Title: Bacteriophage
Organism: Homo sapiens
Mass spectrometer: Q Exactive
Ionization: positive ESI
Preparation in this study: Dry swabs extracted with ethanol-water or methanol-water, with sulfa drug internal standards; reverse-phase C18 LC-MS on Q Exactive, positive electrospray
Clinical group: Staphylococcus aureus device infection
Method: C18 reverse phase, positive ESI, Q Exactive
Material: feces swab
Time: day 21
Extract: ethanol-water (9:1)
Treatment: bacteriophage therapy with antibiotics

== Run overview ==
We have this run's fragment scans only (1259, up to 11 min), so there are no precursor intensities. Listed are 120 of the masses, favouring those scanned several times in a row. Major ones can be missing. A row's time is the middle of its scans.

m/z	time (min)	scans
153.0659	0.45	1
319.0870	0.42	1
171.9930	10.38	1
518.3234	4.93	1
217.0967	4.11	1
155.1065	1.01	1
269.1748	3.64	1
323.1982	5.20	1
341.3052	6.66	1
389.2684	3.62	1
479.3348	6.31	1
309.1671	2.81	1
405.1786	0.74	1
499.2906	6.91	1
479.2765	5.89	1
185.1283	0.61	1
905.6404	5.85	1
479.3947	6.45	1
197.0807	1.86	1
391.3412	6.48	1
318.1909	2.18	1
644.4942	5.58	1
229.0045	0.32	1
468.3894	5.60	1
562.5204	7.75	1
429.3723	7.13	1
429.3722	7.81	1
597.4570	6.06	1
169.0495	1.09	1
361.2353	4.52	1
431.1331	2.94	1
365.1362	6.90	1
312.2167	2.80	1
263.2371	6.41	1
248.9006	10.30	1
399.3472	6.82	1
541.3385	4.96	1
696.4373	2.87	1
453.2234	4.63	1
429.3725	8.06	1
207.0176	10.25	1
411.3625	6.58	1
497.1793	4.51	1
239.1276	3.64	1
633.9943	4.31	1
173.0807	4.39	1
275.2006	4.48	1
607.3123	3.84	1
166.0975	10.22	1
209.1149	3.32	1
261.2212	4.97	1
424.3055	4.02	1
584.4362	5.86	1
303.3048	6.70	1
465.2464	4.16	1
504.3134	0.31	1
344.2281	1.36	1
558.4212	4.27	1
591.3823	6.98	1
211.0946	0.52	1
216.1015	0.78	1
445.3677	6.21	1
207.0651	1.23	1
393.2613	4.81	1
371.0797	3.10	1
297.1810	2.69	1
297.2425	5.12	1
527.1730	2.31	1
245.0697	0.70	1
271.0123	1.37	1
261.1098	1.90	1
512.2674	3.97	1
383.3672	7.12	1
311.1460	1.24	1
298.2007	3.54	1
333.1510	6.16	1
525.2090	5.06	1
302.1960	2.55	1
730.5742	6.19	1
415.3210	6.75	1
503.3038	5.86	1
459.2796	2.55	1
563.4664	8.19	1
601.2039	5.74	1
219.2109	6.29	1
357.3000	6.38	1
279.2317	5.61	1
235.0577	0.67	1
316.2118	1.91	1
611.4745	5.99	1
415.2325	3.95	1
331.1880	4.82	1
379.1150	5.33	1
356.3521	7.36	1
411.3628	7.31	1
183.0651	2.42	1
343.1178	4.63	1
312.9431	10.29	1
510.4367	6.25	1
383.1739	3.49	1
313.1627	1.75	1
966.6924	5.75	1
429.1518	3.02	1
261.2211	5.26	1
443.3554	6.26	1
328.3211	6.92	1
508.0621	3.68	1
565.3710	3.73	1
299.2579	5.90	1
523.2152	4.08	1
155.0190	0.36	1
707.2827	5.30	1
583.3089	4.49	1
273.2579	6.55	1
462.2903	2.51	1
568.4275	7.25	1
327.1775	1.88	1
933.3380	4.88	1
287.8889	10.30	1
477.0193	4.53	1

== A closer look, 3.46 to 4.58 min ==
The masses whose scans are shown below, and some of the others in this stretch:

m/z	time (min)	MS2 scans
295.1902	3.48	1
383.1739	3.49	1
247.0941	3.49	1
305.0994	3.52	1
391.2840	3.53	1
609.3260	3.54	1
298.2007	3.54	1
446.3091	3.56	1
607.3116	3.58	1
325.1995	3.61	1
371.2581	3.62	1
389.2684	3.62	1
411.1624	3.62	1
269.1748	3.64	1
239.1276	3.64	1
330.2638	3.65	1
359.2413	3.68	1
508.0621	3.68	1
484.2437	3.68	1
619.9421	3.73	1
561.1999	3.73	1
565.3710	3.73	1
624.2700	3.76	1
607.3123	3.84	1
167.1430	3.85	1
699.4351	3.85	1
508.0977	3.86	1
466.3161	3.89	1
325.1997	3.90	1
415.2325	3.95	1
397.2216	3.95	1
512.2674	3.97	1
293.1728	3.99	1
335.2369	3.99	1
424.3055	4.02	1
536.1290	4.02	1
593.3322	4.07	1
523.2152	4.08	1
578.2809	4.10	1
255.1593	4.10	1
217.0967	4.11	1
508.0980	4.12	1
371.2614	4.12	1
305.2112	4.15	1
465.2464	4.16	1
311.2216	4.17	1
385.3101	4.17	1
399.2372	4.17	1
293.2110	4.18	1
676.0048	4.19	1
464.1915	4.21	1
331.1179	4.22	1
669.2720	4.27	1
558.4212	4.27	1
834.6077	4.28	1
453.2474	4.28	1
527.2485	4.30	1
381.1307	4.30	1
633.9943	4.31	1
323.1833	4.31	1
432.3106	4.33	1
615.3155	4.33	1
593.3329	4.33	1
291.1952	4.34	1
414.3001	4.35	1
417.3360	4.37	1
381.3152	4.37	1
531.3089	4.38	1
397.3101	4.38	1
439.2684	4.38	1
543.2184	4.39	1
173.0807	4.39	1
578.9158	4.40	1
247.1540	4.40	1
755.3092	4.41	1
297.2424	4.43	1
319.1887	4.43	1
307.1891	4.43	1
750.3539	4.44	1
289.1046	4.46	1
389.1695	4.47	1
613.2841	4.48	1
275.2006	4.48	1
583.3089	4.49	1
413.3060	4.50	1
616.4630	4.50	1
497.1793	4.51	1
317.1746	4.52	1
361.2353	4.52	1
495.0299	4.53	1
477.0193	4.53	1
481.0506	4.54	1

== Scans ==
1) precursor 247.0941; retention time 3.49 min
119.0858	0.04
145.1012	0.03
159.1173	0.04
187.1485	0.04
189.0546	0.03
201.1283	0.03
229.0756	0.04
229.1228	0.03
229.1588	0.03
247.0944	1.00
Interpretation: Ion formula probably C12H16NaO4+. The call may need more than this one scan.
Peak formulas, by exact mass:
- 119.0858 C9H11+ (loss of C3H5NaO4)
- 145.1012 C11H13+ (loss of CH3NaO4)
- 247.0944 precursor

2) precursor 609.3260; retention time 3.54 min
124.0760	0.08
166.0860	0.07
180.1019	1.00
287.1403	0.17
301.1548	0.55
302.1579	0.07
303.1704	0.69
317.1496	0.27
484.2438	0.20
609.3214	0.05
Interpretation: Ion C33H45N4O7+, likely [M+H]+ of C33H44N4O7; structure open. Class: Tetrapyrroles and derivatives.
Peak formulas, by exact mass:
- 124.0760 C7H10NO+
- 166.0860 C9H12NO2+
- 180.1019 C10H14NO2+
- 301.1548 C17H21N2O3+
- 303.1704 C17H23N2O3+
- 317.1496 C17H21N2O4+
- 484.2438 C26H34N3O6+ (loss of C7H11NO)
- 609.3214 precursor

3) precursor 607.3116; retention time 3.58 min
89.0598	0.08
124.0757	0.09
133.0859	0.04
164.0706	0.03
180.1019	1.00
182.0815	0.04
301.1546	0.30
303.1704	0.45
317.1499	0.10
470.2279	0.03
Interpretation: Ion formula probably C33H43N4O7+. Class: Tetrapyrroles and derivatives.
Peak formulas, by exact mass:
- 124.0757 C7H10NO+
- 180.1019 C10H14NO2+
- 301.1546 C17H21N2O3+
- 303.1704 C17H23N2O3+
- 317.1499 C17H21N2O4+

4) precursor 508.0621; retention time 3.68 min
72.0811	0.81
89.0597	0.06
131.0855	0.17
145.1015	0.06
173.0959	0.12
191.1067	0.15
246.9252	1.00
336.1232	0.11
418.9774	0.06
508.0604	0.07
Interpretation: Low-mass fragments fit 145.1015 C11H13+, 131.0855 C10H11+, 89.0597 C4H9O2+, 72.0811 C4H10N+. No confident formula. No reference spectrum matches.

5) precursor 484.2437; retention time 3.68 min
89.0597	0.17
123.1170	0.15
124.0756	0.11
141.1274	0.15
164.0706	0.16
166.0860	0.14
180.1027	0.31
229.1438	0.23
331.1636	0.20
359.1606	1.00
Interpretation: Ion formula probably C26H34N3O6+.
Peak formulas, by exact mass:
- 123.1170 C9H15+
- 124.0756 C7H10NO+
- 141.1274 C9H17O+
- 164.0706 C9H10NO2+
- 166.0860 C9H12NO2+
- 180.1027 C10H14NO2+
- 229.1438 C12H21O4+
- 359.1606 C19H23N2O5+ (loss of C7H11NO)

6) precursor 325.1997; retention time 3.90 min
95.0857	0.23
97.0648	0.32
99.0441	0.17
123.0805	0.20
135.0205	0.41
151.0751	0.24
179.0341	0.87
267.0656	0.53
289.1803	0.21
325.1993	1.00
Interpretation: Ion formula probably C18H29O5+. A better scan would help confirm this.
Peak formulas, by exact mass:
- 95.0857 C7H11+
- 97.0648 C6H9O+
- 99.0441 C5H7O2+
- 123.0805 C8H11O+
- 151.0751 C9H11O2+ (loss of C9H18O3)
- 289.1803 C18H25O3+ (loss of 2 H2O)
- 325.1993 precursor

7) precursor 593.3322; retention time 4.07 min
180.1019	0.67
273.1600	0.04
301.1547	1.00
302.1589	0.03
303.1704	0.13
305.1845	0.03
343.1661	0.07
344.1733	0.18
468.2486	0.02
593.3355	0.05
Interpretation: Ion C33H45N4O6+, likely [M+H]+ of C33H44N4O6; structure open. Class: Tetrapyrroles and derivatives.
Peak formulas, by exact mass:
- 180.1019 C10H14NO2+
- 301.1547 C17H21N2O3+
- 303.1704 C17H23N2O3+
- 343.1661 C19H23N2O4+
- 344.1733 C19H24N2O4+•
- 593.3355 precursor

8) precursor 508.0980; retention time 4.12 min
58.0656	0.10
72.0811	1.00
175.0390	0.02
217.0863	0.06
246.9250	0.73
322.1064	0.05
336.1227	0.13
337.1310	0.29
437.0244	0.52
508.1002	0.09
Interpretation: Low-mass fragments fit 72.0811 C4H10N+, 58.0656 C3H8N+. No confident formula. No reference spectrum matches.

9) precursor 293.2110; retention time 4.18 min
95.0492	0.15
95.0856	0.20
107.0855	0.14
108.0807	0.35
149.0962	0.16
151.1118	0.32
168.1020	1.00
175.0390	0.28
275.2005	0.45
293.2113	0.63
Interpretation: The ion is C18H29O3+. Class: Fatty Acyls.
Peak formulas, by exact mass:
- 95.0492 C6H7O+ (loss of C12H22O2)
- 95.0856 C7H11+ (loss of C11H18O3)
- 107.0855 C8H11+ (loss of C10H18O3)
- 149.0962 C10H13O+ (loss of C8H16O2)
- 151.1118 C10H15O+ (loss of C8H14O2)
- 275.2005 C18H27O2+ (loss of H2O)
- 293.2113 precursor

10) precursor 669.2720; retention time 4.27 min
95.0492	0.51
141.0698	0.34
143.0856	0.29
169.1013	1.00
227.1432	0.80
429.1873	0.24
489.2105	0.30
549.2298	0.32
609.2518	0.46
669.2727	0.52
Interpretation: Ion C30H46NaO15+, likely [M+Na]+ of C30H46O15; structure open. Another ion of the same compound would help confirm this.
Peak formulas, by exact mass:
- 95.0492 C6H7O+
- 141.0698 C11H9+
- 143.0856 C11H11+
- 169.1013 C13H13+
- 227.1432 C16H19O+
- 429.1873 C22H30NaO7+
- 489.2105 C24H34NaO9+ (loss of C6H12O6)
- 549.2298 C26H38NaO11+ (loss of C4H8O4)
- 609.2518 C28H42NaO13+ (loss of C2H4O2)
- 669.2727 precursor

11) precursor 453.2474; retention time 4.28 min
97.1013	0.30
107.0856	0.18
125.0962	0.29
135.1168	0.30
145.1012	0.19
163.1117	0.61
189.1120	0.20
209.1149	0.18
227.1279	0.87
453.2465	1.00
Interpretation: Ion formula probably C24H37O8+. Another ion of the same compound would help confirm this.
Peak formulas, by exact mass:
- 97.1013 C7H13+
- 107.0856 C8H11+
- 125.0962 C8H13O+
- 135.1168 C10H15+
- 145.1012 C11H13+
- 163.1117 C11H15O+
- 189.1120 C9H17O4+
- 227.1279 C12H19O4+
- 453.2465 precursor

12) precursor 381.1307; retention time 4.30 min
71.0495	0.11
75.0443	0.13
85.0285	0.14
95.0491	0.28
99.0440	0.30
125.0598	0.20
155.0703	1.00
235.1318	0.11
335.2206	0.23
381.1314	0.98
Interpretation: Ion formula probably C20H22NaO6+. A better scan would help confirm this.
Peak formulas, by exact mass:
- 71.0495 C4H7O+
- 75.0443 C3H7O2+
- 85.0285 C4H5O2+
- 95.0491 C6H7O+
- 99.0440 C5H7O2+
- 125.0598 C7H9O2+
- 155.0703 C8H11O3+
- 381.1314 precursor

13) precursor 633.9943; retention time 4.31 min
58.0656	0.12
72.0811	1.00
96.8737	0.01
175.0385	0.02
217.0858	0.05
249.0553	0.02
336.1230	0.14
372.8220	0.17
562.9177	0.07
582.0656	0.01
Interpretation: Low-mass fragments fit 72.0811 C4H10N+, 58.0656 C3H8N+. No confident formula. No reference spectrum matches.

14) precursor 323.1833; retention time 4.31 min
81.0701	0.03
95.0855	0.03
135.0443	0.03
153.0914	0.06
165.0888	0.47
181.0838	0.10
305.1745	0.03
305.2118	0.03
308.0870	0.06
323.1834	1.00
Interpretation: Low-mass fragments fit 153.0914 C9H13O2+, 95.0855 C7H11+, 81.0701 C6H9+. Ranked ion formulas (unconfirmed): C16H28NaO5+ 0.16. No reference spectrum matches.

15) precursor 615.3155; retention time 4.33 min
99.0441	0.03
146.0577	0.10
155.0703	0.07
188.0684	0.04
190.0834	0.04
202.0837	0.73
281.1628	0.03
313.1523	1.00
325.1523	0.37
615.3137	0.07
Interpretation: [M+Na]+ of C33H44N4O6, probably Urobilinogen, CCC1=C(C)C(Cc2[nH]c(Cc3[nH]c(CC4NC(=O)C(C)=C4CC)c(C)c3CCC(=O)O)c(CCC(=O)O)c2C)NC1=O. Class: Tetrapyrroles and derivatives.
Peak formulas, by exact mass:
- 146.0577 C7H9NNaO+
- 155.0703 C8H11O3+
- 190.0834 C9H13NNaO2+
- 202.0837 C10H13NNaO2+
- 313.1523 C16H22N2NaO3+
- 325.1523 C17H22N2NaO3+
- 615.3137 precursor
Chance of each structure for C33H44N4O6 [M+Na]+:
- Urobilinogen, CCC1=C(C)C(Cc2[nH]c(Cc3[nH]c(CC4NC(=O)C(C)=C4CC)c(C)c3CCC(=O)O)c(CCC(=O)O)c2C)NC1=O: 74%
- CCC1=C(C)C(Cc2[nH]c(Cc3[nH]c(CC4NC(=O)C(CC)=C4C)c(C)c3CCC(=O)O)c(CCC(=O)O)c2C)NC1=O: 8%
- none of these: 18%

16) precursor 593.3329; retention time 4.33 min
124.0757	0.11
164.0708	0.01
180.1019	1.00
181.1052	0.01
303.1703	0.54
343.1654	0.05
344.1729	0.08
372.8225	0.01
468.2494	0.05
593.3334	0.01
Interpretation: Elutes with scan 15, and the two masses fit one molecule, C33H44N4O6, as [M+Na]+ there and [M+H]+ here. [M+H]+ of C33H44N4O6, probably Urobilinogen, CCC1=C(C)C(Cc2[nH]c(Cc3[nH]c(CC4NC(=O)C(C)=C4CC)c(C)c3CCC(=O)O)c(CCC(=O)O)c2C)NC1=O. Class: Tetrapyrroles and derivatives.
Peak formulas, by exact mass:
- 124.0757 C7H10NO+
- 180.1019 C10H14NO2+
- 303.1703 C17H23N2O3+
- 343.1654 C19H23N2O4+
- 468.2494 C26H34N3O5+ (loss of C7H11NO)
- 593.3334 precursor
Chance of each structure for C33H44N4O6 [M+H]+:
- Urobilinogen, CCC1=C(C)C(Cc2[nH]c(Cc3[nH]c(CC4NC(=O)C(C)=C4CC)c(C)c3CCC(=O)O)c(CCC(=O)O)c2C)NC1=O: 70%
- CCC1=C(C)C(Cc2[nH]c(Cc3[nH]c(CC4NC(=O)C(CC)=C4C)c(C)c3CCC(=O)O)c(CCC(=O)O)c2C)NC1=O: 6%
- none of these: 24%

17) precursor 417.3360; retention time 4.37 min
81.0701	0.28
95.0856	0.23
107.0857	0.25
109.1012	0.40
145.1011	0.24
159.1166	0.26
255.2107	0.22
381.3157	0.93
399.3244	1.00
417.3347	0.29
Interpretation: Ion C27H45O3+, likely [M+H-2H2O]+ of C27H48O5; structure open. Class: Steroids and steroid derivatives.
Peak formulas, by exact mass:
- 81.0701 C6H9+
- 95.0856 C7H11+
- 107.0857 C8H11+
- 109.1012 C8H13+
- 145.1011 C11H13+
- 159.1166 C12H15+
- 255.2107 C19H27+ (loss of C8H18O3)
- 381.3157 C27H41O+ (loss of 2 H2O)
- 417.3347 precursor
Chance of each structure for C27H48O5 [M+H-2H2O]+:
- CC(CO)CC(O)CC(C)C1CCC2C3C(O)CC4CC(O)CCC4(C)C3CC(O)C12C: 6%
- Latimerol, CC(CCCC(CO)CO)C1CCC2C3C(O)CC4CC(O)CCC4(C)C3CC(O)C12C: 5%
- 5beta-Bufol, CC(CCCC(C)(O)CO)C1CCC2C3C(O)CC4CC(O)CCC4(C)C3CC(O)C12C: 4%
- none of these: 85%

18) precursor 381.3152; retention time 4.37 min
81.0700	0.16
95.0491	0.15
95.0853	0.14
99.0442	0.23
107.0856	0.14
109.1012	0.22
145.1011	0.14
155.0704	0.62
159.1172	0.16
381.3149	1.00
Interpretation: Ion formula probably C27H41O+. May be an in-source fragment.
Peak formulas, by exact mass:
- 81.0700 C6H9+
- 95.0491 C6H7O+
- 95.0853 C7H11+
- 107.0856 C8H11+
- 109.1012 C8H13+
- 145.1011 C11H13+
- 159.1172 C12H15+
- 381.3149 precursor

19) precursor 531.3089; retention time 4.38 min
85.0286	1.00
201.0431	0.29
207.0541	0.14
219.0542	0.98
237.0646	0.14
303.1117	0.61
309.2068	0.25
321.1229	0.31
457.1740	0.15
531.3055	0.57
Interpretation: Low-mass fragments fit 85.0286 C4H5O2+. No confident formula. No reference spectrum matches.

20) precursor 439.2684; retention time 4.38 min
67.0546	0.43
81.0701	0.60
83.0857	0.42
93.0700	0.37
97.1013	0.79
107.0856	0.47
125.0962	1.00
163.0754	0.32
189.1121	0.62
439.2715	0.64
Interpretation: Ion formula probably C24H39O7+.
Peak formulas, by exact mass:
- 67.0546 C5H7+
- 81.0701 C6H9+
- 83.0857 C6H11+
- 93.0700 C7H9+
- 97.1013 C7H13+
- 107.0856 C8H11+
- 125.0962 C8H13O+
- 163.0754 C10H11O2+
- 189.1121 C9H17O4+
- 439.2715 precursor

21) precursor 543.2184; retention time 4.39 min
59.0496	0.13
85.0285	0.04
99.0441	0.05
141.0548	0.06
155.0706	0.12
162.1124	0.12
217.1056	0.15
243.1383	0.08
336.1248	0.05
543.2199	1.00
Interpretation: Ion formula probably C27H36NaO10+. Another ion of the same compound would help confirm this.
Peak formulas, by exact mass:
- 59.0496 C3H7O+
- 85.0285 C4H5O2+
- 99.0441 C5H7O2+
- 141.0548 C7H9O3+
- 155.0706 C8H11O3+
- 217.1056 C8H18NaO5+
- 243.1383 C16H19O2+
- 543.2199 precursor

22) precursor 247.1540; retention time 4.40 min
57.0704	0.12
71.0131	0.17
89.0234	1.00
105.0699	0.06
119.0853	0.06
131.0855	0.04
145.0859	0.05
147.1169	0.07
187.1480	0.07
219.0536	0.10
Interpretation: Tentatively dibutyl (s)-malate, CCCCOC(=O)CC(O)C(=O)OCCCC (C12H22O5, [M+H]+). Class: Hydroxy acids and derivatives.
Peak formulas, by exact mass:
- 57.0704 C4H9+ (loss of C8H14O5)
- 71.0131 C3H3O2+ (loss of C9H20O3)
- 89.0234 C3H5O3+ (loss of C9H18O2)
- 105.0699 C8H9+
- 119.0853 C9H11+
- 131.0855 C10H11+
- 145.0859 C7H13O3+ (loss of C5H10O2)
- 147.1169 C11H15+
Chance of each structure for C12H22O5 [M+H]+:
- dibutyl (s)-malate, CCCCOC(=O)CC(O)C(=O)OCCCC: 55%
- none of these: 45%

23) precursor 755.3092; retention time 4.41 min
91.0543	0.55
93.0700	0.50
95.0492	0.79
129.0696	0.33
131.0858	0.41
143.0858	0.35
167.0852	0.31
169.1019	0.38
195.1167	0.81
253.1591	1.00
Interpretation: Ion formula probably C34H52NaO17+. Another ion of the same compound would help confirm this.
Peak formulas, by exact mass:
- 91.0543 C7H7+
- 93.0700 C7H9+
- 95.0492 C6H7O+
- 129.0696 C10H9+
- 131.0858 C10H11+
- 143.0858 C11H11+
- 167.0852 C13H11+
- 169.1019 C13H13+
- 195.1167 C15H15+
- 253.1591 C18H21O+

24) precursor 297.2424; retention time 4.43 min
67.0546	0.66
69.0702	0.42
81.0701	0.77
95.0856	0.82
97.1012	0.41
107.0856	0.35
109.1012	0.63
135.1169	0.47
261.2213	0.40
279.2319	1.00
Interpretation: Tentatively the lipid FA 18:1;O2 (C18H34O4, [M+H-H2O]+).
Peak formulas, by exact mass:
- 67.0546 C5H7+
- 69.0702 C5H9+
- 81.0701 C6H9+
- 95.0856 C7H11+
- 97.1012 C7H13+
- 107.0856 C8H11+ (loss of C10H22O3)
- 109.1012 C8H13+ (loss of C10H20O3)
- 135.1169 C10H15+ (loss of C8H18O3)
- 261.2213 C18H29O+ (loss of 2 H2O)
- 279.2319 C18H31O2+ (loss of H2O)

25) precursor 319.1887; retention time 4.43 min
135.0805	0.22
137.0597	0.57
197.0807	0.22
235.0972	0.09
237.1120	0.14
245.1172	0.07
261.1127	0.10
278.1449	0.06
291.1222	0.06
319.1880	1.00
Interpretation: Ion formula probably C17H28NaO4+. Another ion of the same compound would help confirm this.
Peak formulas, by exact mass:
- 135.0805 C9H11O+ (loss of C8H17NaO3)
- 137.0597 C8H9O2+ (loss of C9H19NaO2)
- 197.0807 C10H13O4+ (loss of C7H15Na)
- 319.1880 precursor

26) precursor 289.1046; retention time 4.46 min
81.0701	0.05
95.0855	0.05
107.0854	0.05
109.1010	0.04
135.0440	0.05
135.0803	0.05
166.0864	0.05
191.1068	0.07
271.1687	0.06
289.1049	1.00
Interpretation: Ion C14H18NaO5+, likely [M+Na]+ of C14H18O5; structure open.
Peak formulas, by exact mass:
- 81.0701 C6H9+
- 95.0855 C7H11+ (loss of C7H7NaO5)
- 107.0854 C8H11+ (loss of C6H7NaO5)
- 109.1010 C8H13+ (loss of C6H5NaO5)
- 135.0440 C8H7O2+ (loss of C6H11NaO3)
- 135.0803 C9H11O+ (loss of C5H7NaO4)
- 191.1068 C12H15O2+ (loss of C2H3NaO3)
- 289.1049 precursor

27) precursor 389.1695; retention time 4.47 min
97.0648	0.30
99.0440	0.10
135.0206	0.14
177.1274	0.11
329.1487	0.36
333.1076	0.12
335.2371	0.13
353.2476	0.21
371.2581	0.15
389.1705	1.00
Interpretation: Ion C16H31NaO7P+, likely [M+Na]+ of C16H31O7P; structure open. A better scan would help confirm this.
Peak formulas, by exact mass:
- 97.0648 C6H9O+
- 99.0440 C5H7O2+
- 177.1274 C12H17O+
- 329.1487 C14H27NaO5P+ (loss of C2H4O2)
- 333.1076 C12H23NaO7P+ (loss of C4H8)
- 389.1705 precursor

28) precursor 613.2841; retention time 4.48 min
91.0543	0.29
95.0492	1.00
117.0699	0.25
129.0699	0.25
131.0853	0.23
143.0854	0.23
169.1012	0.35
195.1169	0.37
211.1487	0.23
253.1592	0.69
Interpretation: Low-mass fragments fit 169.1012 C13H13+, 143.0854 C11H11+, 131.0853 C10H11+, 129.0699 C10H9+, 117.0699 C9H9+, 95.0492 C6H7O+, 91.0543 C7H7+. Possible markers: 91.0543 (benzyl or tropylium). Ranked ion formulas (unconfirmed): C30H45O13+ 0.31. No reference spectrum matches.

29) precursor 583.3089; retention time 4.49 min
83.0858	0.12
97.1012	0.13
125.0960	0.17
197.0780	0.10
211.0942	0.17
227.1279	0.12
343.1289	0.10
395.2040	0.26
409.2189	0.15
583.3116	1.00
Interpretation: Ion formula probably C28H48NaO11+.
Peak formulas, by exact mass:
- 83.0858 C6H11+
- 97.1012 C7H13+
- 125.0960 C8H13O+
- 197.0780 C8H14NaO4+
- 211.0942 C9H16NaO4+
- 227.1279 C12H19O4+
- 395.2040 C19H32NaO7+ (loss of C9H16O4)
- 409.2189 C20H34NaO7+ (loss of C8H14O4)
- 583.3116 precursor

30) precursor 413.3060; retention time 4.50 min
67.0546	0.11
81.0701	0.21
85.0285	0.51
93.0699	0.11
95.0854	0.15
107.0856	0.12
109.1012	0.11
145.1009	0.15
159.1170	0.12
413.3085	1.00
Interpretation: Low-mass fragments fit 159.1170 C12H15+, 145.1009 C11H13+, 109.1012 C8H13+, 107.0856 C8H11+, 95.0854 C7H11+, 93.0699 C7H9+, 85.0285 C4H5O2+, 81.0701 C6H9+, 67.0546 C5H7+. No confident formula. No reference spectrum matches.

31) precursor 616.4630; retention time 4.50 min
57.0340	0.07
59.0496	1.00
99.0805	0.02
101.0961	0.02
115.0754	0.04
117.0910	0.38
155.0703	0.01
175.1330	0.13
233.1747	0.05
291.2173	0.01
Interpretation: [M+NH4]+ of C30H62O11, probably PPG (10), CC(O)COC(C)COC(C)COC(C)COC(C)COC(C)COC(C)COC(C)COC(C)COC(C)CO. Class: Organooxygen compounds.
Peak formulas, by exact mass:
- 57.0340 C3H5O+
- 59.0496 C3H7O+
- 115.0754 C6H11O2+
- 117.0910 C6H13O2+
- 175.1330 C9H19O3+
- 233.1747 C12H25O4+
Chance of each structure for C30H62O11 [M+NH4]+:
- PPG (10), CC(O)COC(C)COC(C)COC(C)COC(C)COC(C)COC(C)COC(C)COC(C)COC(C)CO: 81%
- CC(O)COC(C)COC(C)COC(C)COC(C)COCC(C)OCC(C)OCC(C)OCC(C)OCC(C)O: 6%
- none of these: 13%

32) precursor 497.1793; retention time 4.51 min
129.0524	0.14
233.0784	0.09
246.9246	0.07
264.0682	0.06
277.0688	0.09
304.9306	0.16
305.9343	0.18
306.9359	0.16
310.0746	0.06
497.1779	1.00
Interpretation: Ion formula probably C25H30NaO9+. A better scan would help confirm this.

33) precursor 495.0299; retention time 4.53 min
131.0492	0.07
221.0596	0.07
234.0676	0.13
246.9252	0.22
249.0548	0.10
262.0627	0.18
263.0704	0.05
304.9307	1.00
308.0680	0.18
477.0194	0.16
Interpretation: Losses from the precursor: H2O to 477.0194. Ranked ion formulas (unconfirmed): C19H17ClNaO12+ 0.09. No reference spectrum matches.

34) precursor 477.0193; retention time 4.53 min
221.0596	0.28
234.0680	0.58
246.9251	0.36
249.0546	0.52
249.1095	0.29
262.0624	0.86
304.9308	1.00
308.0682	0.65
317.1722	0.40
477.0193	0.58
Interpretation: No confident formula. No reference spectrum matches.

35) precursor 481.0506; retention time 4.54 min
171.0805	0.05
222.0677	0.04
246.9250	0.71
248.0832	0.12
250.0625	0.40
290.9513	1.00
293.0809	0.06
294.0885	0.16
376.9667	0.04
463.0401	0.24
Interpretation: Losses from the precursor: H2O to 463.0401. Ranked ion formulas (unconfirmed): C19H19ClNaO11+ 0.09. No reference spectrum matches.

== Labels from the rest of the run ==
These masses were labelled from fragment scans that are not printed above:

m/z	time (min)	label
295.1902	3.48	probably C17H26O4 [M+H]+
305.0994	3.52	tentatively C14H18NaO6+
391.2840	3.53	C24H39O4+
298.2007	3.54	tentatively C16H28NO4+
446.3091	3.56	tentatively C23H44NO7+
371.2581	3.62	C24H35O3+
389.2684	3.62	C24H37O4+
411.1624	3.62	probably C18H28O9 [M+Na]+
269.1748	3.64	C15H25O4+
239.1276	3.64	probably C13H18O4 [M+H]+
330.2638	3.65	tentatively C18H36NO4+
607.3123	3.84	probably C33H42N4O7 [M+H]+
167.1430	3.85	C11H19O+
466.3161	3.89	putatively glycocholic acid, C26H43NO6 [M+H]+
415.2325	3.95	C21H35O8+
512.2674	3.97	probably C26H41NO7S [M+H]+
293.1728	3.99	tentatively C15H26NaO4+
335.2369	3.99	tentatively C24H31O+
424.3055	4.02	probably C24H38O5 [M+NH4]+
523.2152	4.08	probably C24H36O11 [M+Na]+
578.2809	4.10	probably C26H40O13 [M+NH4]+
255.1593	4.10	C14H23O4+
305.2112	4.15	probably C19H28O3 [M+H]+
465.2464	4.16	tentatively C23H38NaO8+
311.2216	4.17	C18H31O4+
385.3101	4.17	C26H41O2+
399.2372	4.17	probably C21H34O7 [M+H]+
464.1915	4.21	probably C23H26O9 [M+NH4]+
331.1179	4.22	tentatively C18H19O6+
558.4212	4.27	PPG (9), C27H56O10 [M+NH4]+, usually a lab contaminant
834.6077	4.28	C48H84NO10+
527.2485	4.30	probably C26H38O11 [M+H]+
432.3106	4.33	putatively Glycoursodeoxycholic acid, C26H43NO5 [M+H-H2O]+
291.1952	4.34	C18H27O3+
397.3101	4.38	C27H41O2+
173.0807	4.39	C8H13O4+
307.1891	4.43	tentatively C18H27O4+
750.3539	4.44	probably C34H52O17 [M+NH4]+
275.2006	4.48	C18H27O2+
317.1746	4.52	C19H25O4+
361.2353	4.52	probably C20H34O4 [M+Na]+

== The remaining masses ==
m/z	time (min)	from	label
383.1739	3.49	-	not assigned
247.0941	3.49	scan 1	tentatively C12H16NaO4+
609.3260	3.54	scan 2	probably C33H44N4O7 [M+H]+
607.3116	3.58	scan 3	tentatively C33H43N4O7+
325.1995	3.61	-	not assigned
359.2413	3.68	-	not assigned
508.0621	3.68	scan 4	not assigned
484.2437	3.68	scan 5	tentatively C26H34N3O6+
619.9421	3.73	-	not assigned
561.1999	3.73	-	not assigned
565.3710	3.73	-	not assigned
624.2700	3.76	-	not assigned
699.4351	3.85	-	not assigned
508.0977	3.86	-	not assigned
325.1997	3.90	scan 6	tentatively C18H29O5+
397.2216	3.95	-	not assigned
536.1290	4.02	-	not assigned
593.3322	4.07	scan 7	probably C33H44N4O6 [M+H]+
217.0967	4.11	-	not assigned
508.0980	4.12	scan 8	not assigned
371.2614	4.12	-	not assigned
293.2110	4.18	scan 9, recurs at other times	C18H29O3+ (perhaps background, or a peak's tail)
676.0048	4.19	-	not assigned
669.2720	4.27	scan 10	probably C30H46O15 [M+Na]+
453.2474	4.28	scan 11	tentatively C24H37O8+
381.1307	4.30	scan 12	tentatively C20H22NaO6+
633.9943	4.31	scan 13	not assigned
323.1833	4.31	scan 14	not assigned
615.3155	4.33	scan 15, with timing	probably [M+Na]+ of the molecule that gives 593.3329 (likely Urobilinogen)
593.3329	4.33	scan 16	likely Urobilinogen, C33H44N4O6 [M+H]+
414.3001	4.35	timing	probably [M+H-2H2O]+ of the molecule that gives 432.3106 (putatively Glycoursodeoxycholic acid)
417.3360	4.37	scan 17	probably C27H48O5 [M+H-2H2O]+
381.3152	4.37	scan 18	tentatively C27H41O+
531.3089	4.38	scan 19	not assigned
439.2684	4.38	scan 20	tentatively C24H39O7+
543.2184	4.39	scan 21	tentatively C27H36NaO10+
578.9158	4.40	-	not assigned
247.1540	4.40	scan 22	tentatively dibutyl (s)-malate, C12H22O5 [M+H]+, usually a lab contaminant
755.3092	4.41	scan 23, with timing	probably [M+Na]+ of the molecule that gives 750.3539 (C34H52O17)
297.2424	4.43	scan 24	tentatively FA 18:1;O2, C18H34O4 [M+H-H2O]+
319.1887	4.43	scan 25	tentatively C17H28NaO4+
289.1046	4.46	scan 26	probably C14H18O5 [M+Na]+
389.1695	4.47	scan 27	probably C16H31O7P [M+Na]+
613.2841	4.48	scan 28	not assigned
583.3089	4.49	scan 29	tentatively C28H48NaO11+
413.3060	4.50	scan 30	not assigned
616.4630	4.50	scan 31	likely PPG (10), C30H62O11 [M+NH4]+, usually a lab contaminant
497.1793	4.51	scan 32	tentatively C25H30NaO9+
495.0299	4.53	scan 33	not assigned
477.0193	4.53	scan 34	not assigned
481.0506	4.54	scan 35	not assigned

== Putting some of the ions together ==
- At 4.33 min, 2 masses probably come from one molecule, putatively Glycoursodeoxycholic acid (C26H43NO5): 432.3106 [M+H-H2O]+ and 414.3001 [M+H-2H2O]+.
- At 4.33 min, 2 masses probably come from one molecule, likely Urobilinogen (C33H44N4O6): 593.3329 [M+H]+ and 615.3155 [M+Na]+.
- At 4.44 min, 2 masses probably come from one molecule, C34H52O17: 750.3539 [M+NH4]+ and 755.3092 [M+Na]+.